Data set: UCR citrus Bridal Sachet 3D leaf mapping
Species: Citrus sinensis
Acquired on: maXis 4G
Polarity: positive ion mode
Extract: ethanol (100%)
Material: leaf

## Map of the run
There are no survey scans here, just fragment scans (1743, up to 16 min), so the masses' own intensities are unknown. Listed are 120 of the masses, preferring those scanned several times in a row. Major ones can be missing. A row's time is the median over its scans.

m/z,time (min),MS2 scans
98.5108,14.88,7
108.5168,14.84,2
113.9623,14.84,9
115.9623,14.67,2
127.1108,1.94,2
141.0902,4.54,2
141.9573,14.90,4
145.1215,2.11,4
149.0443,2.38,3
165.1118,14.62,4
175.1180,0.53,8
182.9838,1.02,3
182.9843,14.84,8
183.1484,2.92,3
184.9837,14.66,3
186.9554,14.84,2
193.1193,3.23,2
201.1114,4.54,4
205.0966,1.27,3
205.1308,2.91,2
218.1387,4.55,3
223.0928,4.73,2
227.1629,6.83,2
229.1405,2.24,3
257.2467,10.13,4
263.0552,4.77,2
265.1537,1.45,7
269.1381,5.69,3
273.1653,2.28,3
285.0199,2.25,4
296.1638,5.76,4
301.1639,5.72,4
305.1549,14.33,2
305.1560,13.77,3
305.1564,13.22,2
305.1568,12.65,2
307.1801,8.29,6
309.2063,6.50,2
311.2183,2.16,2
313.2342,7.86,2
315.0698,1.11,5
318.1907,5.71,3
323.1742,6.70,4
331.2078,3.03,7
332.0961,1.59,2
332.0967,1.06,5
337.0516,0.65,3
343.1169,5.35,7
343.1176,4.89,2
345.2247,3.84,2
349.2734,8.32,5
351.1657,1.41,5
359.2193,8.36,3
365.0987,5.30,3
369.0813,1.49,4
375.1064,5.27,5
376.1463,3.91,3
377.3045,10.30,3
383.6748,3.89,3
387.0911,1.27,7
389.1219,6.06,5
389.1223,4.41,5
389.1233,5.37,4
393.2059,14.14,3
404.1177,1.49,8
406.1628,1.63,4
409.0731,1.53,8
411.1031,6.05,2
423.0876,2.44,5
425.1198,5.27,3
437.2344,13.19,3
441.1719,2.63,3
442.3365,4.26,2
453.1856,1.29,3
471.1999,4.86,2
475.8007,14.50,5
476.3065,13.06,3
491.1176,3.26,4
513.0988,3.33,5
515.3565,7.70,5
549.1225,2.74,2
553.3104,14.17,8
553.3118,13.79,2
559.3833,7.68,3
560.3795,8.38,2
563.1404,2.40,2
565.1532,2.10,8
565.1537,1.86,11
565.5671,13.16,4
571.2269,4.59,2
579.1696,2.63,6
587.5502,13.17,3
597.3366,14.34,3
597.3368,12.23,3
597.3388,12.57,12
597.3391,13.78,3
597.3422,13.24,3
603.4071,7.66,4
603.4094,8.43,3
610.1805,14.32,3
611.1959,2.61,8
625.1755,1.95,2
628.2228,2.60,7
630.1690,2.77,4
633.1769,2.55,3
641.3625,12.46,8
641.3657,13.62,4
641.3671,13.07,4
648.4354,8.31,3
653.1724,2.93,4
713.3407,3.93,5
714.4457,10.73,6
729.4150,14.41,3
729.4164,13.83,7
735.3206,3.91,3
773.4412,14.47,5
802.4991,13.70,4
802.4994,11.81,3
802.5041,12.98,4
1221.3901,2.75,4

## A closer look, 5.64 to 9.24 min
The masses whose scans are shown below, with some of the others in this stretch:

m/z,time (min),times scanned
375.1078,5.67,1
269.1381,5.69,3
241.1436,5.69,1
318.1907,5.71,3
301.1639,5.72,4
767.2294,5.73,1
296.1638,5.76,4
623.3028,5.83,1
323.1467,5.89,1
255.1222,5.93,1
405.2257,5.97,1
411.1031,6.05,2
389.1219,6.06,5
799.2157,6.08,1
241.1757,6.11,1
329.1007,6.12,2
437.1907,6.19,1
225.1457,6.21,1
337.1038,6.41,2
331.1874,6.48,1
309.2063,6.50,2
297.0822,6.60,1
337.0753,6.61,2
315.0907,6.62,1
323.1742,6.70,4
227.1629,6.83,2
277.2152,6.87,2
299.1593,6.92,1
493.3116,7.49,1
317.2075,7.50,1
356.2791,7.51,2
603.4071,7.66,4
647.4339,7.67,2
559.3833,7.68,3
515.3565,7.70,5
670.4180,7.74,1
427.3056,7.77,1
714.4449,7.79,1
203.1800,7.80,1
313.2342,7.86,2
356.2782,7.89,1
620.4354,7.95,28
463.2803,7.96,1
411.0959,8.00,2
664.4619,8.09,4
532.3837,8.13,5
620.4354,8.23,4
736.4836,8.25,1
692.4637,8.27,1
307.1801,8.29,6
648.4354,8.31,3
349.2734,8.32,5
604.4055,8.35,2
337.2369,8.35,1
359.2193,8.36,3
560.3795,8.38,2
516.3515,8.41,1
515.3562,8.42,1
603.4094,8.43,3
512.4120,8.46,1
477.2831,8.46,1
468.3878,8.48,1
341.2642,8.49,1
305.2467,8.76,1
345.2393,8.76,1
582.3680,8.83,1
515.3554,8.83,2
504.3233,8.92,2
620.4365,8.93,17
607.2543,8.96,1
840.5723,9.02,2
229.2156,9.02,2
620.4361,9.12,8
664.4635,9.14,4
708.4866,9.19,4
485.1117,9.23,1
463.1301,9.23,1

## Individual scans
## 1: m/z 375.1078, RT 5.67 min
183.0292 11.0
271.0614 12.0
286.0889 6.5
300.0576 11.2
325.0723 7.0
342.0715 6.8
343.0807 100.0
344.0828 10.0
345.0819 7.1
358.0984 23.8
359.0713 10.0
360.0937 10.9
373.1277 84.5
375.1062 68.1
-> Composition C19H19O8+; not identified further. A better scan would help confirm this.

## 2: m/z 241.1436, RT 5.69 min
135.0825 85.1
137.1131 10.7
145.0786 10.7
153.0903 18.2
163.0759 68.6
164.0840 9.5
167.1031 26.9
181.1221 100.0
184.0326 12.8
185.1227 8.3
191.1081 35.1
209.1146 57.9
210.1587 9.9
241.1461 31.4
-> Ion formula probably C13H21O4+. A better scan would help confirm this.

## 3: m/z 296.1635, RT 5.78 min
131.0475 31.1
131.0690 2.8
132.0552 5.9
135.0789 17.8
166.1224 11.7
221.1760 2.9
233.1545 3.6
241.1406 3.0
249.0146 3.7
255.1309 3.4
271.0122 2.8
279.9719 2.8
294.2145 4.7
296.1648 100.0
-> Likely formula C19H21NO2 ([M+H]+, ion C19H22NO2+).
Candidates for C19H21NO2 [M+H]+, with the chance of each: Herclavine, COc1ccc(CCN(C)C(=O)C=Cc2ccccc2)cc1 0.32 | CC(NC(=O)C=Cc1ccccc1)=C1C(=O)CC2C1C2(C)C 0.18 | CC(=O)C1=C(NC(=O)C=Cc2ccccc2)CC2C1C2(C)C 0.06 | C=C(C)C1CC(NC(=O)C=Cc2ccccc2)=C(C(C)=O)C1 0.04 | none of these 0.40
Fragment ions: m/z 131.0475 C9H7O+ (C10H15NO lost) | m/z 135.0789 C9H11O+ (C10H11NO lost) | m/z 166.1224 C10H16NO+ (C9H6O lost) | m/z 296.1648 precursor

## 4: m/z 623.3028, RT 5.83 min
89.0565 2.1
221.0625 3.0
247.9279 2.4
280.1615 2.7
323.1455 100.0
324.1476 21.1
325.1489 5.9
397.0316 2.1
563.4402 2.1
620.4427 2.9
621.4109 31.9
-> Ion formula probably C30H48NaO12+.

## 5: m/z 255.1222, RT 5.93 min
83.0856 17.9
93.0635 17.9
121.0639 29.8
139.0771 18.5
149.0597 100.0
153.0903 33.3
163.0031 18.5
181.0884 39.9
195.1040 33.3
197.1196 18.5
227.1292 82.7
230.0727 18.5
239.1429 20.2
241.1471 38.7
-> Ion formula probably C13H19O5+. A better scan would help confirm this. Some main peaks are unassigned, so the spectrum may be mixed.

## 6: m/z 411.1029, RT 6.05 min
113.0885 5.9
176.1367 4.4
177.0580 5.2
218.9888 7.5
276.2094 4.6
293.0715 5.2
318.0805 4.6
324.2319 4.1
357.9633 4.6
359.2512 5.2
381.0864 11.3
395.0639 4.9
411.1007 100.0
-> Ion formula probably C20H20NaO8+. A better scan would help confirm this.

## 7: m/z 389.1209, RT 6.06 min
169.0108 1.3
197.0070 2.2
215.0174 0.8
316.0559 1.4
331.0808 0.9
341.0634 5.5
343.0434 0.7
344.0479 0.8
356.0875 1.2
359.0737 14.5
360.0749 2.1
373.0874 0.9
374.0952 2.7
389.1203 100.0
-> 5-Demethylnobiletin, C20H20O8, [M+H]+, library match (level 2). SMILES COc1ccc(-c2cc(=O)c3c(O)c(OC)c(OC)c(OC)c3o2)cc1OC. Belongs to Flavonoids.
Fragment ions: m/z 197.0070 C8H5O6+ (C12H16O2 lost) | m/z 215.0174 C8H7O7+ (C12H14O lost) | m/z 331.0808 C17H15O7+ (C3H6O lost) | m/z 341.0634 C18H13O7+ | m/z 359.0737 C18H15O8+ (C2H6 lost) | m/z 389.1203 precursor

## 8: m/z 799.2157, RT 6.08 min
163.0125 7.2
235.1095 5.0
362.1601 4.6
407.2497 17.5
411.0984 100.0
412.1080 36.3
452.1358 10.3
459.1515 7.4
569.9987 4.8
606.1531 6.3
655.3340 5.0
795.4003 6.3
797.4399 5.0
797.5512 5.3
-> Comes out with scan 7, and the two masses fit one molecule, C20H20O8, as [M+H]+ there and [2M+Na]+ here. That would make the ion C40H40NaO16+.
Candidates for C20H20O8 [2M+Na]+, with the chance of each: 5-Demethylnobiletin, COc1ccc(-c2cc(=O)c3c(O)c(OC)c(OC)c(OC)c3o2)cc1OC 0.11 | none of these 0.89

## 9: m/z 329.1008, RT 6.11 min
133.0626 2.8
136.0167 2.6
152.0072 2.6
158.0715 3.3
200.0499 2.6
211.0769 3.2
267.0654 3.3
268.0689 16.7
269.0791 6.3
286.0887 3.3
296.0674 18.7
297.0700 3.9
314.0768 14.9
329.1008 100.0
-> Likely formula C18H16O6 ([M+H]+, ion C18H17O6+).
Candidates for C18H16O6 [M+H]+, with the chance of each: COc1ccc(-c2cc(=O)c3c(OC)c(O)c(CO)cc3o2)cc1 0.09 | COc1cc(-c2cc(=O)oc3cc(O)ccc23)cc(OC)c1OC 0.07 | 3'-Hydroxy-5,7,4'-trimethoxy-4-phenylcoumarin, COc1cc(OC)c2c(-c3ccc(OC)c(O)c3)cc(=O)oc2c1 0.06 | 3-hydroxy-2-(2,3,4-trimethoxyphenyl)chromen-4-one, COc1ccc(-c2oc3ccccc3c(=O)c2O)c(OC)c1OC 0.06 | none of these 0.72
Fragment ions: m/z 158.0715 C11H10O+• | m/z 267.0654 C16H11O4+ (C2H6O2 lost) | m/z 269.0791 C16H13O4+ (C2H4O2 lost) | m/z 296.0674 C17H12O5+• | m/z 314.0768 C17H14O6+• | m/z 329.1008 precursor

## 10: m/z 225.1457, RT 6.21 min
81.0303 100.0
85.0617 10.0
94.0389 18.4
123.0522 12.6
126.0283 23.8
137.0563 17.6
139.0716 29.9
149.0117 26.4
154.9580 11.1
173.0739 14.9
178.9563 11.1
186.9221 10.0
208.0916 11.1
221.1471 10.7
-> Likely formula C11H22O3 ([M+Na]+, ion C11H22NaO3+). This ion alone may not settle the call.
Fragment ions: m/z 81.0303 C3H6NaO+ (C8H16O2 lost) | m/z 137.0563 C6H10NaO2+ (C5H12O lost) | m/z 139.0716 C6H12NaO2+ (C5H10O lost)

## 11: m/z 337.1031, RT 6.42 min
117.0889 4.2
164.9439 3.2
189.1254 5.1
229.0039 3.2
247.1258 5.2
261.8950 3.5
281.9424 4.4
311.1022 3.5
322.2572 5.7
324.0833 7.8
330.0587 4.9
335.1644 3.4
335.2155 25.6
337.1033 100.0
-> Ion formula probably C18H18NaO5+. This ion alone may not settle the call.

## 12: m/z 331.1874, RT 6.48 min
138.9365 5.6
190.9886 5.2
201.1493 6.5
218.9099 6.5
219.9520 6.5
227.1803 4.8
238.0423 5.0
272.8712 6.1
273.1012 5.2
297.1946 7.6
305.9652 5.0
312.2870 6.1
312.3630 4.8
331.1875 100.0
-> Composition C18H28NaO4+; not identified further. This ion alone may not settle the call.

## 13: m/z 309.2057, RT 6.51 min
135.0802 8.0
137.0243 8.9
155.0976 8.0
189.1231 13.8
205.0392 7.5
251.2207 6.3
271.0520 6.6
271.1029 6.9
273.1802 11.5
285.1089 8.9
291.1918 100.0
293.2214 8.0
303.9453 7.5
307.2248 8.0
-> Ion formula probably C18H29O4+.

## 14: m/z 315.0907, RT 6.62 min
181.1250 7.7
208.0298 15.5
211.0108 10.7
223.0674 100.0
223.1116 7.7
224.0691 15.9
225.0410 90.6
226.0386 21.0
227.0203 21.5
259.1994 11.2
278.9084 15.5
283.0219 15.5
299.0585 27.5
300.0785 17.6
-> Reads as siloxane background ion.

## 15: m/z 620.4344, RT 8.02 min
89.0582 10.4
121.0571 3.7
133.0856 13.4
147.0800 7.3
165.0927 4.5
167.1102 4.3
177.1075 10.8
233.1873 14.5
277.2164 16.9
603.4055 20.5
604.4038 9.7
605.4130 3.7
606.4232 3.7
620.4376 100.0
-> Composition C32H62NO10+; not identified further. Likely class: Phenol ethers.
Fragment ions: m/z 133.0856 C6H13O3+ | m/z 147.0800 C10H11O+ | m/z 277.2164 C18H29O2+ | m/z 603.4055 C32H59O10+ (NH3 lost) | m/z 604.4038 C31H58NO10+ (CH4 lost) | m/z 606.4232 C31H60NO10+ (CH2 lost) | m/z 620.4376 precursor

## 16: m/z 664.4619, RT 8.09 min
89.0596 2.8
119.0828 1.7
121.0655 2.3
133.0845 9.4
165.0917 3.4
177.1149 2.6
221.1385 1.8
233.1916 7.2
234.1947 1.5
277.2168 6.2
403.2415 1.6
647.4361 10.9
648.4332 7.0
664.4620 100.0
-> Composition C34H66NO11+; not identified further. Likely class: Benzene and substituted derivatives.
Fragment ions: m/z 89.0596 C4H9O2+ | m/z 121.0655 C8H9O+ | m/z 133.0845 C6H13O3+ | m/z 177.1149 C11H15NO+• | m/z 221.1385 C10H21O5+ | m/z 277.2168 C18H29O2+ | m/z 647.4361 C34H63O11+ (NH3 lost) | m/z 648.4332 C33H62NO11+ (CH4 lost) | m/z 664.4620 precursor

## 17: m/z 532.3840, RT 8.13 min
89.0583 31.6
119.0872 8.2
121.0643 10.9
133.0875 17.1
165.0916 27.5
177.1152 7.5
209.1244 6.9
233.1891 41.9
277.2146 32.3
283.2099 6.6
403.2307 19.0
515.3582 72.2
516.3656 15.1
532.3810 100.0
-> Composition C28H54NO8+; not identified further. Likely class: Benzene and substituted derivatives.
Fragment ions: m/z 121.0643 C8H9O+ | m/z 177.1152 C11H15NO+• | m/z 233.1891 C16H25O+ | m/z 277.2146 C18H29O2+ | m/z 403.2307 C20H35O8+ (C8H19N lost) | m/z 515.3582 C28H51O8+ (NH3 lost) | m/z 532.3810 precursor

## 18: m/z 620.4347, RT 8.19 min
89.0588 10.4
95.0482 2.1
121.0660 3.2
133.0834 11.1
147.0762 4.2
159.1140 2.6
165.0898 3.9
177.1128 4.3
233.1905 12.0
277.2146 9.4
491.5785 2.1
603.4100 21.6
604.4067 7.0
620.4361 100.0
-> Composition C32H62NO10+; not identified further. Likely class: Benzene and substituted derivatives.
Fragment ions: m/z 89.0588 C4H9O2+ | m/z 95.0482 C6H7O+ | m/z 165.0898 C10H13O2+ | m/z 233.1905 C16H25O+ | m/z 277.2146 C18H29O2+ | m/z 603.4100 C32H59O10+ (NH3 lost) | m/z 604.4067 C31H58NO10+ (CH4 lost) | m/z 620.4361 precursor

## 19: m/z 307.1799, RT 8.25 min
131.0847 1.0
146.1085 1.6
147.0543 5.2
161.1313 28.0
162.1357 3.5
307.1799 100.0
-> Composition C20H23N2O+; not identified further. Likely class: Diazanaphthalenes.
Fragment ions: m/z 147.0543 C8H7N2O+ (C12H16 lost) | m/z 161.1313 C12H17+ (C8H6N2O lost) | m/z 307.1799 precursor

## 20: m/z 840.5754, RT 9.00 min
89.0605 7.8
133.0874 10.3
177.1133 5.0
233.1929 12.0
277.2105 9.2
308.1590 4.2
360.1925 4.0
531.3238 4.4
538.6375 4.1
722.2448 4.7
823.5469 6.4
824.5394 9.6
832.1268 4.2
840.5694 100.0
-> Precursor loses NH3 to 823.5469. Low-mass fragments fit 89.0605 C4H9O2+. Commonly read as 89.0605 (polyethylene glycol unit), though other structures fit.

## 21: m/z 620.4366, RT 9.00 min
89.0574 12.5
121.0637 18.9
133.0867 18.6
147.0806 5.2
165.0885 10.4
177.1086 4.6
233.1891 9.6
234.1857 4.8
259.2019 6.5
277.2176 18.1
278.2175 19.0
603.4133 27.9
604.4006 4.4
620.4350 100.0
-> Ion formula probably C32H62NO10+. A better scan would help confirm this.

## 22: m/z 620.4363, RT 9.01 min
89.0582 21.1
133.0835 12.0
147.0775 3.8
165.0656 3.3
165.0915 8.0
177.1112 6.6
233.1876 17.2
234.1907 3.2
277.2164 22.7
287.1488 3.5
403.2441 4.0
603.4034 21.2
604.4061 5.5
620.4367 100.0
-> Likely formula C32H58O10 ([M+NH4]+, ion C32H62NO10+). Likely class: Phenol ethers.
Candidates for C32H58O10 [M+NH4]+, with the chance of each: CCCCCCCCc1ccc(OCCOCCOCCOCCOCCOCCOCCOCCOCCO)cc1 0.48 | CC(C)CCCCCc1ccc(OCCOCCOCCOCCOCCOCCOCCOCCOCCO)cc1 0.09 | none of these 0.43
Fragment ions: m/z 89.0582 C4H9O2+ | m/z 165.0915 C10H13O2+ | m/z 177.1112 C8H17O4+ | m/z 233.1876 C16H25O+ | m/z 277.2164 C18H29O2+ | m/z 287.1488 C14H23O6+ | m/z 620.4367 precursor

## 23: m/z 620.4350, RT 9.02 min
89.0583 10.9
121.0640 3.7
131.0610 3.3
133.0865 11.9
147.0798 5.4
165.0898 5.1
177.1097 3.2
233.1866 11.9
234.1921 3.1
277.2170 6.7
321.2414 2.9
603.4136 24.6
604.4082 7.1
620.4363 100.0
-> Composition C32H62NO10+; not identified further.

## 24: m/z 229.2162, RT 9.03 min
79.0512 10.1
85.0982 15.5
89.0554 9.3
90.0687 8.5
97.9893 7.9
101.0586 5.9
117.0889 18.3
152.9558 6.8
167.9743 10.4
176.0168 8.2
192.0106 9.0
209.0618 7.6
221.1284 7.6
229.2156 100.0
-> Ion formula probably C14H29O2+. A better scan would help confirm this.

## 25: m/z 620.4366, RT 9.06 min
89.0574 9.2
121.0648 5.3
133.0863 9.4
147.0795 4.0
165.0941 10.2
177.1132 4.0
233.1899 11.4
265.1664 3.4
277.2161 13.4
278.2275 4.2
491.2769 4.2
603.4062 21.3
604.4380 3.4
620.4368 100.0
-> Likely formula C32H58O10 ([M+NH4]+, ion C32H62NO10+). Likely class: Phenol ethers.
Candidates for C32H58O10 [M+NH4]+, with the chance of each: CCCCCCCCc1ccc(OCCOCCOCCOCCOCCOCCOCCOCCOCCO)cc1 0.44 | CC(C)CCCCCc1ccc(OCCOCCOCCOCCOCCOCCOCCOCCOCCO)cc1 0.10 | none of these 0.46
Fragment ions: m/z 121.0648 C8H9O+ | m/z 133.0863 C6H13O3+ | m/z 147.0795 C10H11O+ | m/z 177.1132 C11H15NO+• | m/z 233.1899 C16H25O+ | m/z 265.1664 C15H23NO3+• | m/z 277.2161 C18H29O2+ | m/z 603.4062 C32H59O10+ (NH3 lost) | m/z 620.4368 precursor

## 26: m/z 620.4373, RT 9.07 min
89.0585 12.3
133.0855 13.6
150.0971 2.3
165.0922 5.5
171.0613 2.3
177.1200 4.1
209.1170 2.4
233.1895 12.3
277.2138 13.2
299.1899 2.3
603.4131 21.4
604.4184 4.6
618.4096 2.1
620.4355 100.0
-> Composition C32H62NO10+; not identified further. Likely class: Benzene and substituted derivatives. A better scan would help confirm this.
Fragment ions: m/z 89.0585 C4H9O2+ | m/z 133.0855 C6H13O3+ | m/z 209.1170 C12H17O3+ | m/z 233.1895 C16H25O+ | m/z 277.2138 C18H29O2+ | m/z 620.4355 precursor

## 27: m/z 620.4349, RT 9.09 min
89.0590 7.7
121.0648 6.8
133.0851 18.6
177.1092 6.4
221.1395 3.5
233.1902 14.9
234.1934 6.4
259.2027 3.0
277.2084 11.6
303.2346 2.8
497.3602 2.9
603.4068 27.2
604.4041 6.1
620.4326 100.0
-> Composition C32H62NO10+; not identified further. Likely class: Benzene and substituted derivatives. A better scan would help confirm this.
Fragment ions: m/z 89.0590 C4H9O2+ | m/z 121.0648 C8H9O+ | m/z 133.0851 C6H13O3+ | m/z 221.1395 C13H19NO2+• | m/z 233.1902 C16H25O+ | m/z 603.4068 C32H59O10+ (NH3 lost) | m/z 604.4041 C31H58NO10+ (CH4 lost) | m/z 620.4326 precursor

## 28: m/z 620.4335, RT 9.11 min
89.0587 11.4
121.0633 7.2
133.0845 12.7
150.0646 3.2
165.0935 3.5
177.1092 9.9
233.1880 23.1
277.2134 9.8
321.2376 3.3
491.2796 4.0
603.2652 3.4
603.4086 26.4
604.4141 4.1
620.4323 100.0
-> [M+NH4]+ of C32H58O10; best candidate, uncertain: Igepal CA, CC(C)(C)CC(C)(C)c1ccc(OCCOCCOCCOCCOCCOCCOCCOCCOCCO)cc1. Likely class: Benzene and substituted derivatives.
Candidates for C32H58O10 [M+NH4]+, with the chance of each: Igepal CA, CC(C)(C)CC(C)(C)c1ccc(OCCOCCOCCOCCOCCOCCOCCOCCOCCO)cc1 0.55 | CCCCCCCCc1ccc(OCCOCCOCCOCCOCCOCCOCCOCCOCCO)cc1 0.13 | none of these 0.32
Fragment ions: m/z 89.0587 C4H9O2+ | m/z 121.0633 C8H9O+ | m/z 133.0845 C6H13O3+ | m/z 233.1880 C16H25O+ | m/z 277.2134 C18H29O2+ | m/z 603.4086 C32H59O10+ (NH3 lost) | m/z 620.4323 precursor

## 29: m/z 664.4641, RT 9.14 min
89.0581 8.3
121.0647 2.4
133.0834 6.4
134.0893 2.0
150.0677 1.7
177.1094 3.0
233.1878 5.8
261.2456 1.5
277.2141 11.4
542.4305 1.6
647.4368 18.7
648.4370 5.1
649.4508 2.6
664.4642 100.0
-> Likely formula C34H62O11 ([M+NH4]+, ion C34H66NO11+). A better scan would help confirm this.
Candidates for C34H62O11 [M+NH4]+, with the chance of each: CCCCCCCCc1ccc(OCCOCCOCCOCCOCCOCCOCCOCCOCCOCCO)cc1 0.31 | CC(C)(C)c1ccc(OCCOCCOCCOCCOCCOCCOCCOCCOCCOCCO)c(C(C)(C)C)c1 0.08 | CC(C)CCCCCc1ccc(OCCOCCOCCOCCOCCOCCOCCOCCOCCOCCO)cc1 0.08 | none of these 0.53
Fragment ions: m/z 121.0647 C8H9O+ | m/z 233.1878 C16H25O+ | m/z 277.2141 C18H29O2+ | m/z 647.4368 C34H63O11+ (NH3 lost) | m/z 664.4642 precursor

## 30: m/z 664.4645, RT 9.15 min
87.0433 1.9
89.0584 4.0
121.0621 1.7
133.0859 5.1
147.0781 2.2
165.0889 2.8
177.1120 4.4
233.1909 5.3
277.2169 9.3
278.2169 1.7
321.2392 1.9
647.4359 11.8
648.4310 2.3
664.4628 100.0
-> [M+NH4]+ of C34H62O11; best candidate, uncertain: Oxtoxynol-10, CC(C)(C)CC(C)(C)c1ccc(OCCOCCOCCOCCOCCOCCOCCOCCOCCOCCO)cc1. Likely class: Benzene and substituted derivatives.
Candidates for C34H62O11 [M+NH4]+, with the chance of each: Oxtoxynol-10, CC(C)(C)CC(C)(C)c1ccc(OCCOCCOCCOCCOCCOCCOCCOCCOCCOCCO)cc1 0.57 | CCCCCCCCc1ccc(OCCOCCOCCOCCOCCOCCOCCOCCOCCOCCO)cc1 0.10 | CCCCCC(C)(C)c1ccc(OCCOCCOCCOCCOCCOCCOCCOCCOCCOCCO)cc1 0.04 | none of these 0.29
Fragment ions: m/z 87.0433 C4H7O2+ | m/z 89.0584 C4H9O2+ | m/z 133.0859 C6H13O3+ | m/z 177.1120 C8H17O4+ | m/z 277.2169 C18H29O2+ | m/z 321.2392 C20H33O3+ | m/z 647.4359 C34H63O11+ (NH3 lost) | m/z 648.4310 C33H62NO11+ (CH4 lost) | m/z 664.4628 precursor

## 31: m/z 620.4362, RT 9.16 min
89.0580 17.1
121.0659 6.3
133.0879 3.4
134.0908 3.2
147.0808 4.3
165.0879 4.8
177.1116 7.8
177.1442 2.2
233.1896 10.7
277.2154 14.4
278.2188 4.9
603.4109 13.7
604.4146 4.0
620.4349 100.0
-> Likely formula C32H58O10 ([M+NH4]+, ion C32H62NO10+).

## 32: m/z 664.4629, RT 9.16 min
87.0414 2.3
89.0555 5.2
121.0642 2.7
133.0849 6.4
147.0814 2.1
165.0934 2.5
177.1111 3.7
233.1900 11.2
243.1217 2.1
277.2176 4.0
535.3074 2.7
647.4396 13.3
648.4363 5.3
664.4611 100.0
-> Composition C34H66NO11+; not identified further. A better scan would help confirm this.

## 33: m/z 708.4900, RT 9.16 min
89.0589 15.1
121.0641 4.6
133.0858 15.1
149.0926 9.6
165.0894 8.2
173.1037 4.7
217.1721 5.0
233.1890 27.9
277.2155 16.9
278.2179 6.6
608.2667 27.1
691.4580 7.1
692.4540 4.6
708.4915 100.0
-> Composition C36H70NO12+; not identified further. A better scan would help confirm this.

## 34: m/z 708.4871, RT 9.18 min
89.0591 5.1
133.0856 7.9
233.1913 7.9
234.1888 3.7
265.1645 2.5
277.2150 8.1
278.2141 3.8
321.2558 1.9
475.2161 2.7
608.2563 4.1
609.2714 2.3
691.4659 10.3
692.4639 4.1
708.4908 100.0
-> Ion formula probably C36H70NO12+.

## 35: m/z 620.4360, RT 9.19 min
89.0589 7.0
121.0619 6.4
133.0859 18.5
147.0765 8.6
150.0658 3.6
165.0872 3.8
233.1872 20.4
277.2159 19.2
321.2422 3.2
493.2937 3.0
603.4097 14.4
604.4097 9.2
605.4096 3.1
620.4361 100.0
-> Ion formula probably C32H62NO10+. A better scan would help confirm this.

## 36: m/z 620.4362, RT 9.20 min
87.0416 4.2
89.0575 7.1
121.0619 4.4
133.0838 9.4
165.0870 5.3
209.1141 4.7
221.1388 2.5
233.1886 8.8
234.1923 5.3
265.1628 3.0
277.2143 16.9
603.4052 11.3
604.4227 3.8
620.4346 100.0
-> Composition C32H62NO10+; not identified further. A better scan would help confirm this.

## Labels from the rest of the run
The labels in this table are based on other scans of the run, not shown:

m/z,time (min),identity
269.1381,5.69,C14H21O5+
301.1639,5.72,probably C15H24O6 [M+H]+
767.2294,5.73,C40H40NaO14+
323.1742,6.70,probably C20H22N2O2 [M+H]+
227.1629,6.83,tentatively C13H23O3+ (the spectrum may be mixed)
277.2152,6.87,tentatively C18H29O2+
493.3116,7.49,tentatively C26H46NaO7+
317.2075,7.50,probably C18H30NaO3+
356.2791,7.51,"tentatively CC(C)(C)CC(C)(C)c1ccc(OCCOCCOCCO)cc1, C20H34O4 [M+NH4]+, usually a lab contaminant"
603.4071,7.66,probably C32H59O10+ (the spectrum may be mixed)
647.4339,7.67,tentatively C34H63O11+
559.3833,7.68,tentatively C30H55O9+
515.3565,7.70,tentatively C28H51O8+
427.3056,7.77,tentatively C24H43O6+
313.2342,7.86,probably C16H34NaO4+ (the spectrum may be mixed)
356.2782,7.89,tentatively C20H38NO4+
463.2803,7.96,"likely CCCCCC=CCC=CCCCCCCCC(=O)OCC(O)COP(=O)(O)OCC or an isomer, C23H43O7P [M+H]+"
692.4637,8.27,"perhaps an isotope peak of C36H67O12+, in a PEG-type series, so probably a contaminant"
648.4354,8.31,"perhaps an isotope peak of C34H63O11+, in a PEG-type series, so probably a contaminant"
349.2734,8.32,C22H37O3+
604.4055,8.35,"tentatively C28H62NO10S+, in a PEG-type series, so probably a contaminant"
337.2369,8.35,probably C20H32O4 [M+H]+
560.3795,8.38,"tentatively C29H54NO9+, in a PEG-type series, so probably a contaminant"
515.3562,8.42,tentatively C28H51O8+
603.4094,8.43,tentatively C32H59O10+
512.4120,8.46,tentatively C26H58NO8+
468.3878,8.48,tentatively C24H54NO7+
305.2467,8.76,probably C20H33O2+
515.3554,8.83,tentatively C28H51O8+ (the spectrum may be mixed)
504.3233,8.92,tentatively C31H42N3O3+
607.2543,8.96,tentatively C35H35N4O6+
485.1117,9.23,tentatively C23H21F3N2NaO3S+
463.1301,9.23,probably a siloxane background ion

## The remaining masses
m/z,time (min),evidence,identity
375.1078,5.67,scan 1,probably C19H19O8+
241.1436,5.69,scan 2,tentatively C13H21O4+
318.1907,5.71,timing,probably [M+NH4]+ of the molecule that gives 301.1639 (C15H24O6)
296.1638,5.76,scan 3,probably C19H21NO2 [M+H]+
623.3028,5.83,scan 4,tentatively C30H48NaO12+
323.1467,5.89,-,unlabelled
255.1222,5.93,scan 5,tentatively C13H19O5+ (the spectrum may be mixed)
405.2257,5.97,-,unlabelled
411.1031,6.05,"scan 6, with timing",probably [M+Na]+ of the molecule that gives 389.1219 (putatively 5-Demethylnobiletin)
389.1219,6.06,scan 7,"putatively 5-Demethylnobiletin, C20H20O8 [M+H]+"
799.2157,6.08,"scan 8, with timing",probably [2M+Na]+ of the molecule that gives 389.1219 (putatively 5-Demethylnobiletin)
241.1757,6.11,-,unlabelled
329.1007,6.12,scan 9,probably C18H16O6 [M+H]+
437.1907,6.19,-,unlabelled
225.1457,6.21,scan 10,probably C11H22O3 [M+Na]+
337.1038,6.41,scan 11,tentatively C18H18NaO5+
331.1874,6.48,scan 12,probably C18H28NaO4+
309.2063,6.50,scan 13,tentatively C18H29O4+
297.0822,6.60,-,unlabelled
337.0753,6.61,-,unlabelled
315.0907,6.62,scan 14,probably a siloxane background ion
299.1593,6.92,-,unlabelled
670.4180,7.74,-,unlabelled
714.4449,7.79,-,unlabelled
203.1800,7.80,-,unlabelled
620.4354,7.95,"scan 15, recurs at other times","C32H62NO10+ (perhaps background, or a peak's tail)"
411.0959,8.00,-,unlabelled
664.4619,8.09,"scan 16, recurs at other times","C34H66NO11+ (perhaps background, or a peak's tail)"
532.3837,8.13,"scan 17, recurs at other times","C28H54NO8+ (perhaps background, or a peak's tail)"
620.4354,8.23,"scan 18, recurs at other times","C32H62NO10+ (perhaps background, or a peak's tail)"
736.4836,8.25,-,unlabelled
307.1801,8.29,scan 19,C20H23N2O+
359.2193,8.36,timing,probably [M+Na]+ of the molecule that gives 337.2369 (C20H32O4)
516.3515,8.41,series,"probably a PEG-type polymer or detergent, one of a series with steps of C2H4O"
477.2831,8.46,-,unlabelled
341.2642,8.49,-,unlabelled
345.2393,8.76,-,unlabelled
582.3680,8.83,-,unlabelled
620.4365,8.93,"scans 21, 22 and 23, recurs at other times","probably C32H58O10 [M+NH4]+ (perhaps background, or a peak's tail)"
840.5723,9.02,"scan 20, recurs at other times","unlabelled (perhaps background, or a peak's tail)"
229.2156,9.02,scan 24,tentatively C14H29O2+
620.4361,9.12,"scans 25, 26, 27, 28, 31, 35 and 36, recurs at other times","tentatively Igepal CA, C32H58O10 [M+NH4]+, usually a lab contaminant (perhaps background, or a peak's tail)"
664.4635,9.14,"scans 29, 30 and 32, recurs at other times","tentatively Oxtoxynol-10, C34H62O11 [M+NH4]+, usually a lab contaminant (perhaps background, or a peak's tail)"
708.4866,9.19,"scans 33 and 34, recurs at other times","probably C36H70NO12+ (perhaps background, or a peak's tail)"

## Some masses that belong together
- At 5.72 min, 2 masses probably come from one molecule, C15H24O6: 301.1639 [M+H]+ and 318.1907 [M+NH4]+.
- At 6.06 min, 3 masses probably come from one molecule, putatively 5-Demethylnobiletin (C20H20O8): 389.1219 [M+H]+, 411.1031 [M+Na]+ and 799.2157 [2M+Na]+.
- At 8.35 min, 2 masses probably come from one molecule, C20H32O4: 337.2369 [M+H]+ and 359.2193 [M+Na]+.